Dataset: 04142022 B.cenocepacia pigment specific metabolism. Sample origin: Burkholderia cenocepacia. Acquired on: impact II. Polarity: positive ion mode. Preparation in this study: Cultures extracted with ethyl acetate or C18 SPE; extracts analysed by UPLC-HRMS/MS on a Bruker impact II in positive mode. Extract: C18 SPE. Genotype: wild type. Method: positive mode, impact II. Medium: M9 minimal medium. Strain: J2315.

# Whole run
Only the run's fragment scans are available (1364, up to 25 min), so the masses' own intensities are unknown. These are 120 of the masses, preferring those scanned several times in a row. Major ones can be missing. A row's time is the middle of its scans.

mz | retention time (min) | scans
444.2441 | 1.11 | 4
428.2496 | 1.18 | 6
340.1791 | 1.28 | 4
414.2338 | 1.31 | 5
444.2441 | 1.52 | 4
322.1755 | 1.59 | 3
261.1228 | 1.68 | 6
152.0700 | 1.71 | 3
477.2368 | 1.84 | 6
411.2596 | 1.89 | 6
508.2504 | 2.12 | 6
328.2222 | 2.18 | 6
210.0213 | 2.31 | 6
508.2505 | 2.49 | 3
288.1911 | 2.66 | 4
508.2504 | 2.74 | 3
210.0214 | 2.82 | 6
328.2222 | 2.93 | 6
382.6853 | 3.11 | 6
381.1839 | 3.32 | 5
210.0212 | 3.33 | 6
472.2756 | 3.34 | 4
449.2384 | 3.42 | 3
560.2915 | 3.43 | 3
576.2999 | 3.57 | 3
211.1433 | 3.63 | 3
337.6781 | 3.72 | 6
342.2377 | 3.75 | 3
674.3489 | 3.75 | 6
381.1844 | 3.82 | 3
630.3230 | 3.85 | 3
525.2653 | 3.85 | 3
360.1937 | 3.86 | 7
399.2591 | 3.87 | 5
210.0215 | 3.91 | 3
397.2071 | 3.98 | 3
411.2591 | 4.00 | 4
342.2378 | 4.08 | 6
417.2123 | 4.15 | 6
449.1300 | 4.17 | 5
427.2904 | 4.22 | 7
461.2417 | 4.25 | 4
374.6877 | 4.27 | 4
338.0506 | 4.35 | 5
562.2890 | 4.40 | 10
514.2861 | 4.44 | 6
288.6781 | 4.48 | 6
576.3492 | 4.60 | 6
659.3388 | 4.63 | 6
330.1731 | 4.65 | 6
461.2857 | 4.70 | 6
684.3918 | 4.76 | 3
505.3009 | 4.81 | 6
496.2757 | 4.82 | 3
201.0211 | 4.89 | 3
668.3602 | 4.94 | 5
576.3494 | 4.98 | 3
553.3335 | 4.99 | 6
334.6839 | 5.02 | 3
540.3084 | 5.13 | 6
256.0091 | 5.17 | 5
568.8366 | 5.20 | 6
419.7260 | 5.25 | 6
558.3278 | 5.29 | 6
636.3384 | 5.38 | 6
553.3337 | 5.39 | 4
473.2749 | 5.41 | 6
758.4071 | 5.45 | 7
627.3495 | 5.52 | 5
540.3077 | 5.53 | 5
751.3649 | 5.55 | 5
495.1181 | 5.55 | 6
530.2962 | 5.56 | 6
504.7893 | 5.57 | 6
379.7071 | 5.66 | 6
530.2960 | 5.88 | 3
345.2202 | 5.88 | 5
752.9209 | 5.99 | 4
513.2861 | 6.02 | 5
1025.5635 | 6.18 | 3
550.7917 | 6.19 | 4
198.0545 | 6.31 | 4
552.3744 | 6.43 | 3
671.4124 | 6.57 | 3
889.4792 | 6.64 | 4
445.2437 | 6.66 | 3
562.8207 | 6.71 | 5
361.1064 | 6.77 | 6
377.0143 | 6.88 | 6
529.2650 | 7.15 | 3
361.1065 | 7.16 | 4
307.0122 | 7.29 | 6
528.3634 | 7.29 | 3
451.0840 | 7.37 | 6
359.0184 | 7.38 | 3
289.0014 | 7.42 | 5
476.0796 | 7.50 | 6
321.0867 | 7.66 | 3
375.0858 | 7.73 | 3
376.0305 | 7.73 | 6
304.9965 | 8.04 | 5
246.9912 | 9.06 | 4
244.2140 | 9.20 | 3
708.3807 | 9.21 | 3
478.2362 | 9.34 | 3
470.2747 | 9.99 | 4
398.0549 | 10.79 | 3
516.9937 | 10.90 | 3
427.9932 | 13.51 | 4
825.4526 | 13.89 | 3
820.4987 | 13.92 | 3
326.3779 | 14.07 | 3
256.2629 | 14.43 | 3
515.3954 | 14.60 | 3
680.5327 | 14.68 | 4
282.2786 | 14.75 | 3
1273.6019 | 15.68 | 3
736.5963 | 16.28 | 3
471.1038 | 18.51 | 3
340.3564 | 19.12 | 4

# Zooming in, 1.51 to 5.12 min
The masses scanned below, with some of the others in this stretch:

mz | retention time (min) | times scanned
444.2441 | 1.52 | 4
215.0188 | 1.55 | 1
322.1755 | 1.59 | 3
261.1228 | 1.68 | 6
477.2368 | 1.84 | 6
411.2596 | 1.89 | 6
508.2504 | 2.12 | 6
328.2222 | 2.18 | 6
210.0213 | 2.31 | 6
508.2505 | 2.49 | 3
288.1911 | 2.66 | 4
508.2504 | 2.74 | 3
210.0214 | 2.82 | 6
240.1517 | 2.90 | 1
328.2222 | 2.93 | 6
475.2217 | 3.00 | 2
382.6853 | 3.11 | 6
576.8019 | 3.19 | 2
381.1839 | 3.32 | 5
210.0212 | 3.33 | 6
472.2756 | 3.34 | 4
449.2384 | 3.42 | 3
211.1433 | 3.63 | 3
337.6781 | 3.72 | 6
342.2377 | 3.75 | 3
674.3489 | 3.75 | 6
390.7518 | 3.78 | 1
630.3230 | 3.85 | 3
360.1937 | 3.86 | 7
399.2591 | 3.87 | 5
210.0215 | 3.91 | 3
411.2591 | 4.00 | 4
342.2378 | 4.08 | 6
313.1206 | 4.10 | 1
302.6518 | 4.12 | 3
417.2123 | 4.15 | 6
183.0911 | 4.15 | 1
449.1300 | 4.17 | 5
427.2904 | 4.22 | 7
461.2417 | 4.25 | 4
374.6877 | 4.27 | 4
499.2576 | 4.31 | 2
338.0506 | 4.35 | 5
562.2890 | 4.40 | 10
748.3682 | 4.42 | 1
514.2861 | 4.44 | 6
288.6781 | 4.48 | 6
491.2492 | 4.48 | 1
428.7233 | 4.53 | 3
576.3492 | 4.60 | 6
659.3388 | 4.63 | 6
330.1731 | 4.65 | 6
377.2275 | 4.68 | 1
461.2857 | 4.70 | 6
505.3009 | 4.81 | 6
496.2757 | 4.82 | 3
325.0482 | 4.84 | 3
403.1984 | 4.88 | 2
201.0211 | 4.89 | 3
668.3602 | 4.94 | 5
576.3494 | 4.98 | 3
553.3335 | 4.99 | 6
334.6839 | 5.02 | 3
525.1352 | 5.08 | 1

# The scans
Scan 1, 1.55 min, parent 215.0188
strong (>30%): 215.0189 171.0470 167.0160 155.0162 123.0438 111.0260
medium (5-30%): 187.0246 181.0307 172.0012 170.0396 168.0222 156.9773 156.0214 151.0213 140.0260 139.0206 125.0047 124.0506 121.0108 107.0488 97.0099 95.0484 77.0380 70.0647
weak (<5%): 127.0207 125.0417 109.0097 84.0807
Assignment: Precursor loses CO to 187.0246, CH4S to 167.0160. Best ion formula, uncertain: C9H11O2S2+. The call may need more than this one scan. (p = 0.74).
Ranked candidates for C9H10O2S2 [M+H]+: CSC1=C(SC)C(=O)C(C)=CC1=O: 0.14 | CSC1=CC(=O)C(C)=C(SC)C1=O (in silico): 0.05 | not listed: 0.81

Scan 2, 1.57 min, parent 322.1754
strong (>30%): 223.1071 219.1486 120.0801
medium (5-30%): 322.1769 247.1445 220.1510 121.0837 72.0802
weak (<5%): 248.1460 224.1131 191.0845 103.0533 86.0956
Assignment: [M+H]+ of C16H23N3O4; probably Val-Phe-Gly, CC(C)C(N)C(=O)NC(Cc1ccccc1)C(=O)NCC(=O)O or a near isomer. (p = 0.78)

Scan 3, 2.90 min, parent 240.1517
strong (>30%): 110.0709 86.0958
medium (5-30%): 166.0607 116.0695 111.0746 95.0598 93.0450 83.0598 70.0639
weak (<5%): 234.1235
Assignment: Fragments with one fitting formula: 110.0709 C5H8N3+, 95.0598 C5H7N2+, 86.0958 C5H12N+, 83.0598 C4H7N2+. Often a marker: 110.0709 (histidine immonium), 86.0958 (leucine or isoleucine immonium); isomers are possible. Tentative formulas, best first: C12H22N3S+ 0.14.

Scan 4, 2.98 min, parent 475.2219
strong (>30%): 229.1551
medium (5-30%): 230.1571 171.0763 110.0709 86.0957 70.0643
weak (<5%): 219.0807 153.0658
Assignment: Peaks explained: 219.0807 C16H11O+, 171.0763 C7H11N2O3+, 153.0658 C7H9N2O2+, 110.0709 C5H8N3+, 86.0957 C5H12N+, 70.0643 C4H8N+. Composition C20H35N4O7S+; not identified further.

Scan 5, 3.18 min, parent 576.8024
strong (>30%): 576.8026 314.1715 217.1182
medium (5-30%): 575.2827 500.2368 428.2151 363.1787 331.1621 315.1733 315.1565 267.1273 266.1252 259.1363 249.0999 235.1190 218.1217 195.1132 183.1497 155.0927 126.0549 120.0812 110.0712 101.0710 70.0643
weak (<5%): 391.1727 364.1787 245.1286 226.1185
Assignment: Fragments with one fitting formula: 126.0549 C6H8NO2+, 101.0710 C4H9N2O+, 70.0643 C4H8N+. Often a marker: 70.0643 (proline immonium); isomers are possible.

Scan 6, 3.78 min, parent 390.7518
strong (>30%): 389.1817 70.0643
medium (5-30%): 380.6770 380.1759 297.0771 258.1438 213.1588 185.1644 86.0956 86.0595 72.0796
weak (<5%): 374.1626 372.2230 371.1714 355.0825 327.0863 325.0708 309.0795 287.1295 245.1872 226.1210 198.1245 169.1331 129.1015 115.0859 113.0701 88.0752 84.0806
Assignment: Fragments with one fitting formula: 86.0956 C5H12N+, 86.0595 C4H8NO+, 70.0643 C4H8N+. Often a marker: 70.0643 (proline immonium); isomers are possible.

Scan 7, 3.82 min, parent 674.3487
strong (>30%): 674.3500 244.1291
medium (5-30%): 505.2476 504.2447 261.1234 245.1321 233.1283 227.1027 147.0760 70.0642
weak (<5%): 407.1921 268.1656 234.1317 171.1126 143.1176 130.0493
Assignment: Fragments: 261.1234 C14H17N2O3+, 233.1283 C13H17N2O2+, 147.0760 C5H11N2O3+, 143.1176 C7H15N2O+, 70.0642 C4H8N+. [M+H]+ of C32H47N7O9; a weak lead is CC(N)C(=O)NC(C(=O)N1CCCC1C(=O)NC(Cc1ccc(O)cc1)C(=O)N1CCCC1C(=O)NC(CCC(N)=O)C(=O)O)C(C)C or something close to it. (p = 0.51)

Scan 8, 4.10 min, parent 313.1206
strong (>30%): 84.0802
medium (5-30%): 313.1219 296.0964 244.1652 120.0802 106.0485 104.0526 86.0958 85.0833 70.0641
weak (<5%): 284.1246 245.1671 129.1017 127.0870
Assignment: Best ion formula, uncertain: C14H21N2O4S+. (p = 0.61)

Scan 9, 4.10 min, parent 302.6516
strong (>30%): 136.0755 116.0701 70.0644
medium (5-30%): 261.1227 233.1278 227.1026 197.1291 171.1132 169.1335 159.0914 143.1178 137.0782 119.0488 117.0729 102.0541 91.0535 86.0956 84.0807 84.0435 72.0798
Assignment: Fragments with one fitting formula: 102.0541 C4H8NO2+, 86.0956 C5H12N+, 84.0435 C4H6NO+, 72.0798 C4H10N+, 70.0644 C4H8N+. Often a marker: 86.0956 (leucine or isoleucine immonium), 84.0435 (glutamate or glutamine fragment), 70.0644 (proline immonium); isomers are possible.

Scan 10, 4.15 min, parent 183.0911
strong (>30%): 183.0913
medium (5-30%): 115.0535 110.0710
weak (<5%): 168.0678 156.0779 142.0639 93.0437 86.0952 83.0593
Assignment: Likely Harman, Cc1nccc2c1[nH]c1ccccc12 (C12H10N2, [M+H]+). (p = 0.71).
Ranked candidates for C12H10N2 [M+H]+: Harman, Cc1nccc2c1[nH]c1ccccc12: 0.71 | not listed: 0.29

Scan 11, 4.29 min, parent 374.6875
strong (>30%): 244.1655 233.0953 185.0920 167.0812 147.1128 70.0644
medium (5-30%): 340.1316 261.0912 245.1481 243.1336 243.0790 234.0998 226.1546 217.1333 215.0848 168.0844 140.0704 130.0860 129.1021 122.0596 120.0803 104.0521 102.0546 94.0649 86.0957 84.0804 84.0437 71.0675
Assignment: Fragments with one fitting formula: 129.1021 C6H13N2O+, 102.0546 C4H8NO2+, 84.0804 C5H10N+, 84.0437 C4H6NO+, 70.0644 C4H8N+. Often a marker: 84.0804 (lysine or pipecolate immonium), 84.0437 (glutamate or glutamine fragment), 70.0644 (proline immonium); isomers are possible.

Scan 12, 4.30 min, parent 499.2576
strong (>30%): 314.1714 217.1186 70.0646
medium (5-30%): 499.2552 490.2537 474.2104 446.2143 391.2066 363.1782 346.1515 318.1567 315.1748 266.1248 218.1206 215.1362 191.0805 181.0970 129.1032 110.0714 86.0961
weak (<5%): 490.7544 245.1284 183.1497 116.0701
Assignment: Fragments with one fitting formula: 86.0961 C5H12N+, 70.0646 C4H8N+. Often a marker: 86.0961 (leucine or isoleucine immonium), 70.0646 (proline immonium); isomers are possible.

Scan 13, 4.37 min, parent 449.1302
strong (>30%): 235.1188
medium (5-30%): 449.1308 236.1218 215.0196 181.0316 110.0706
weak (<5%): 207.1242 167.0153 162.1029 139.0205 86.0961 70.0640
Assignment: Fragments with one fitting formula: 110.0706 C5H8N3+. Tentative formulas, best first: C20H25N4O4S2+ 0.28.

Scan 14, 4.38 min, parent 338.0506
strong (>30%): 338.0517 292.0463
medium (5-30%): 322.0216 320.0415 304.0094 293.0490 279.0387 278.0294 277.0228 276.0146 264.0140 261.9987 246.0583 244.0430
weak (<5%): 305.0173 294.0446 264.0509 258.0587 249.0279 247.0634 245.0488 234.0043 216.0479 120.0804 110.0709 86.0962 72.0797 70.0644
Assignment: Precursor loses C2H4O2 to 278.0294. Fragments with one fitting formula: 120.0804 C8H10N+, 110.0709 C5H8N3+, 86.0962 C5H12N+, 70.0644 C4H8N+. Tentative formulas, best first: C9H17NNaO9S+ 0.42.

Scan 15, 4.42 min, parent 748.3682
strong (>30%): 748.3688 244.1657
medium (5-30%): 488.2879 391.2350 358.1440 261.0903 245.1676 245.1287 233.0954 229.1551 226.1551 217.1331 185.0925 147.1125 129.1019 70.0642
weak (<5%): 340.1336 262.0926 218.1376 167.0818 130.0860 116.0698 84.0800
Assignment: Peaks explained: 245.1287 C14H17N2O2+, 226.1551 C11H20N3O2+, 217.1331 C13H17N2O+, 147.1125 C6H15N2O2+, 129.1019 C6H13N2O+, 70.0642 C4H8N+. [M+H]+ of C35H53N7O9S; probably CSCCC(NC(=O)C(N)CCC(=O)O)C(=O)N1CCCC1C(=O)NC(Cc1ccccc1)C(=O)N1CCCC1C(=O)NC(CCCCN)C(=O)O or a near isomer. (p = 0.77) Likely class: Polypeptides.

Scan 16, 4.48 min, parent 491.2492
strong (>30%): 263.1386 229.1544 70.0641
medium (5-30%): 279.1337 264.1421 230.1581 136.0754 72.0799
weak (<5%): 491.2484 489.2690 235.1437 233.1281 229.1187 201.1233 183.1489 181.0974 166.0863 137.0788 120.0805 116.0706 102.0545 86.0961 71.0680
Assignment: C24H35N4O7+; most likely C24H34N4O7 as [M+H]+. No structure assigned. (p = 0.89).
Ranked candidates for C24H34N4O7 [M+H]+: CC(C)C(NC(=O)C(N)CCC(=O)O)C(=O)N1CCCC1C(=O)NC(Cc1ccccc1)C(=O)O (in silico): 0.10 | CCC(C)C(NC(=O)C(N)CC(=O)O)C(=O)N1CCCC1C(=O)NC(Cc1ccccc1)C(=O)O: 0.05 | CC(C)C(N)C(=O)NC(CCC(=O)O)C(=O)N1CCCC1C(=O)NC(Cc1ccccc1)C(=O)O (in silico): 0.04 | not listed: 0.81

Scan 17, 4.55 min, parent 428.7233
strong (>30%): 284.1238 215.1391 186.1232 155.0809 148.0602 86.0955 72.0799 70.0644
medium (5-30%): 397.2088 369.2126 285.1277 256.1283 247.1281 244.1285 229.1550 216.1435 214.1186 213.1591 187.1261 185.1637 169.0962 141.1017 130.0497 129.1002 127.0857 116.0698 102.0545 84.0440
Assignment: Fragments with one fitting formula: 155.0809 C7H11N2O2+, 102.0545 C4H8NO2+, 86.0955 C5H12N+, 72.0799 C4H10N+, 70.0644 C4H8N+. Often a marker: 86.0955 (leucine or isoleucine immonium), 70.0644 (proline immonium); isomers are possible.

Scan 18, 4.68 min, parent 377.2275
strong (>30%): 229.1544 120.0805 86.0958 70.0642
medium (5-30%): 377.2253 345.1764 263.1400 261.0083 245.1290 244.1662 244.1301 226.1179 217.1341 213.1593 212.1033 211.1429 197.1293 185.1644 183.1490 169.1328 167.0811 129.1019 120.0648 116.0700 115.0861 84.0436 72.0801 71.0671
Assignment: Fragments with one fitting formula: 167.0811 C8H11N2O2+, 120.0805 C8H10N+, 86.0958 C5H12N+, 72.0801 C4H10N+, 70.0642 C4H8N+. Often a marker: 120.0805 (phenylalanine immonium), 86.0958 (leucine or isoleucine immonium), 70.0642 (proline immonium); isomers are possible. Tentative formulas, best first: C17H33N2O7+ 0.43.

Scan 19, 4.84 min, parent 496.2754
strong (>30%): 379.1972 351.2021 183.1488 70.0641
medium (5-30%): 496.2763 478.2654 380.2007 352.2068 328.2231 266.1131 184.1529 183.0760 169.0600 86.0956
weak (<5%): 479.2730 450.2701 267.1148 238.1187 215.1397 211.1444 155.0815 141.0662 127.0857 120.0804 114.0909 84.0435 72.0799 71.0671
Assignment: Assigned ions: 351.2021 C17H27N4O4+, 70.0641 C4H8N+. C23H38N5O7+; most likely C23H37N5O7 as [M+H]+. No structure assigned. (p = 0.92). Likely class: Polypeptides.
Ranked candidates for C23H37N5O7 [M+H]+: CCC(C)C(NC(=O)C1CCCN1C(=O)CNC(=O)C1CCC(=O)N1)C(=O)NC(C(=O)O)C(C)C (in silico): 0.08 | CC(C)CC(NC(=O)C1CCCN1C(=O)CNC(=O)C1CCC(=O)N1)C(=O)NC(C(=O)O)C(C)C (in silico): 0.06 | not listed: 0.86

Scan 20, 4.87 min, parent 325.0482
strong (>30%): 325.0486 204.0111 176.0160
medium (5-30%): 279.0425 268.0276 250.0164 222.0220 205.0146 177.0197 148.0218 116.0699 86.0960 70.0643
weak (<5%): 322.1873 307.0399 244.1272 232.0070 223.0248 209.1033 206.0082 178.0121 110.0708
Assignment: Peaks explained: 204.0111 C10H6NO2S+, 176.0160 C9H6NOS+. C13H13N2O6S+; most likely C13H12N2O6S as [M+H]+. No structure assigned. (p = 0.86) Likely class: Carboxylic acids and derivatives.

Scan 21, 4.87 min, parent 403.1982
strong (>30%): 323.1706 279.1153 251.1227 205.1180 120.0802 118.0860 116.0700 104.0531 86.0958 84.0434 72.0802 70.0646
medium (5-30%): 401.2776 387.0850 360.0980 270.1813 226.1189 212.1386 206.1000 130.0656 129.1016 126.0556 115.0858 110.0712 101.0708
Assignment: Fragments with one fitting formula: 120.0802 C8H10N+, 118.0860 C5H12NO2+, 86.0958 C5H12N+, 72.0802 C4H10N+, 70.0646 C4H8N+. Often a marker: 120.0802 (phenylalanine immonium), 86.0958 (leucine or isoleucine immonium), 70.0646 (proline immonium); isomers are possible.

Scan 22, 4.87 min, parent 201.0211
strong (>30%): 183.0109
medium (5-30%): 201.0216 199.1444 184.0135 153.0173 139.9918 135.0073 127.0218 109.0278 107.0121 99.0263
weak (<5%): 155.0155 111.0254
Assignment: C8H9O4S+; most likely C8H8O4S as [M+H]+. No structure assigned. (p = 0.99).
Ranked candidates for C8H8O4S [M+H]+: CSc1cc(O)c(C(=O)O)cc1O (in silico): 0.07 | CSc1ccc(C(=O)O)c(O)c1O (in silico): 0.03 | CSc1cc(O)c(O)c(C(=O)O)c1 (in silico): 0.03 | not listed: 0.87

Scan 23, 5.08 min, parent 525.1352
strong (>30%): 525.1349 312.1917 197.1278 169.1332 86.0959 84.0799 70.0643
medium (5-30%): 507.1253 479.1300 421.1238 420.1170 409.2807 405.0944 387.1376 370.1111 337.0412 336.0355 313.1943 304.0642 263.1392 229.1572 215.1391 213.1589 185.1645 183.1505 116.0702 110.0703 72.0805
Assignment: Precursor loses H2O to 507.1253, CH2O2 to 479.1300. Fragments with one fitting formula: 169.1332 C9H17N2O+, 116.0702 C5H10NO2+, 86.0959 C5H12N+, 84.0799 C5H10N+, 70.0643 C4H8N+. Often a marker: 86.0959 (leucine or isoleucine immonium), 84.0799 (lysine or pipecolate immonium), 70.0643 (proline immonium); isomers are possible.

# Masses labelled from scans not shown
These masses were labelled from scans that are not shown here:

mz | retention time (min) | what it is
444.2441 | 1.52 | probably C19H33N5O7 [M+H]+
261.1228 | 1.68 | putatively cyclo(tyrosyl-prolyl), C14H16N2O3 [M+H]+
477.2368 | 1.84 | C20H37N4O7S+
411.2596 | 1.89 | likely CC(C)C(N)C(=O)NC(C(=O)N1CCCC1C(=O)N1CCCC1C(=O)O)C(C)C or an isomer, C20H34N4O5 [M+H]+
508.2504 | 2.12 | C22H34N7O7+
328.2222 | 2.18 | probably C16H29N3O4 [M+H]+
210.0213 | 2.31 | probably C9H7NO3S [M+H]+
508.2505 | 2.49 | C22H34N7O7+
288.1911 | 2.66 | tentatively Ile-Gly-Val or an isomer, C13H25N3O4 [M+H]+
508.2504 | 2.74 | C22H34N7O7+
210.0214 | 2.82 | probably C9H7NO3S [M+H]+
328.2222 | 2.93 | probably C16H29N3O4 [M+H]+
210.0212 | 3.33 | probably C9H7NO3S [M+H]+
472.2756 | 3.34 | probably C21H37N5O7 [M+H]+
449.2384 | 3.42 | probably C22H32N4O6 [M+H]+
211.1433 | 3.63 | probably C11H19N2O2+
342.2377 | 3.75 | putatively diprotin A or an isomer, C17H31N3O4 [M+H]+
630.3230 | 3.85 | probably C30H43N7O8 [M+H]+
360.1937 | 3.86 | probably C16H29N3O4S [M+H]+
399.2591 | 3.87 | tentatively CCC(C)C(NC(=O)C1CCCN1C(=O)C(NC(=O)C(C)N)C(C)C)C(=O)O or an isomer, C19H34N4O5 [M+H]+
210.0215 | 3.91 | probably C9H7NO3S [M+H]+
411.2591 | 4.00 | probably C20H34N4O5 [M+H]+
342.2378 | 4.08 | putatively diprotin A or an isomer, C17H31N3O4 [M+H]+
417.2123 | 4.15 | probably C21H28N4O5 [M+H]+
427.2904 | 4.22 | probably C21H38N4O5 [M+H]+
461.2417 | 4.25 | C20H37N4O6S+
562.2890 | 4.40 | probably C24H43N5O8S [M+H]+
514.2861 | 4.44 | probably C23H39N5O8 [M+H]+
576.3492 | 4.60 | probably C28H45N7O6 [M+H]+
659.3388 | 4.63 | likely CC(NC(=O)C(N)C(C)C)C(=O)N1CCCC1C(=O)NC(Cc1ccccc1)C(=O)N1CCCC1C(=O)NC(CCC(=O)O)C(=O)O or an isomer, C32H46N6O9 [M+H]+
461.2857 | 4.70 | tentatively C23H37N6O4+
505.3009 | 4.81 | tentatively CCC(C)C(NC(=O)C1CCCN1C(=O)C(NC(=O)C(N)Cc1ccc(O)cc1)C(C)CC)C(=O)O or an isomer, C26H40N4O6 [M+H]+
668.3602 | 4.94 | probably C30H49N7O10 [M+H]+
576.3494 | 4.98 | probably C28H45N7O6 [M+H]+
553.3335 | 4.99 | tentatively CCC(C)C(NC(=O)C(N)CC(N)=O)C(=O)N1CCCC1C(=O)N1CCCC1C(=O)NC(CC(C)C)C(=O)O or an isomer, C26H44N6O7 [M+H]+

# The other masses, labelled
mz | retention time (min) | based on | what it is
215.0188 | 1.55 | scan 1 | tentatively C9H11O2S2+
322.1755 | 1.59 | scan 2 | likely Val-Phe-Gly or an isomer, C16H23N3O4 [M+H]+
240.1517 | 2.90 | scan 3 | unlabelled
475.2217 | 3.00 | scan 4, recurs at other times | probably C20H35N4O7S+ (perhaps background, or a peak's tail)
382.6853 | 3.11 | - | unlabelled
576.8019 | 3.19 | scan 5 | unlabelled
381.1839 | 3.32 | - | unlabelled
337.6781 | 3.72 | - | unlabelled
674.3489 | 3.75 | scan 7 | tentatively CC(N)C(=O)NC(C(=O)N1CCCC1C(=O)NC(Cc1ccc(O)cc1)C(=O)N1CCCC1C(=O)NC(CCC(N)=O)C(=O)O)C(C)C or an isomer, C32H47N7O9 [M+H]+
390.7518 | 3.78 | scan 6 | unlabelled
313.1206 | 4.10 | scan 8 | tentatively C14H21N2O4S+
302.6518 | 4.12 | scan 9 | unlabelled
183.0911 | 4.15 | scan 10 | likely Harman, C12H10N2 [M+H]+
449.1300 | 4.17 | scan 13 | unlabelled
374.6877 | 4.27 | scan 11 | unlabelled
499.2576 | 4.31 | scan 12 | unlabelled
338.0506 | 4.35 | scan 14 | unlabelled
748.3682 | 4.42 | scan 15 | likely CSCCC(NC(=O)C(N)CCC(=O)O)C(=O)N1CCCC1C(=O)NC(Cc1ccccc1)C(=O)N1CCCC1C(=O)NC(CCCCN)C(=O)O or an isomer, C35H53N7O9S [M+H]+
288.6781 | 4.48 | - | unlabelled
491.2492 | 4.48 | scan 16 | probably C24H34N4O7 [M+H]+
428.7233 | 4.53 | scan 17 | unlabelled
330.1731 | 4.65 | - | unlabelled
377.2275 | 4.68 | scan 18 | unlabelled
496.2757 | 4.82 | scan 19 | probably C23H37N5O7 [M+H]+
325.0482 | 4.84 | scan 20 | probably C13H12N2O6S [M+H]+
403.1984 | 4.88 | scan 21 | unlabelled
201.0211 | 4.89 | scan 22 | probably C8H8O4S [M+H]+
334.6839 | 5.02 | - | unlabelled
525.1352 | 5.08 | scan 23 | unlabelled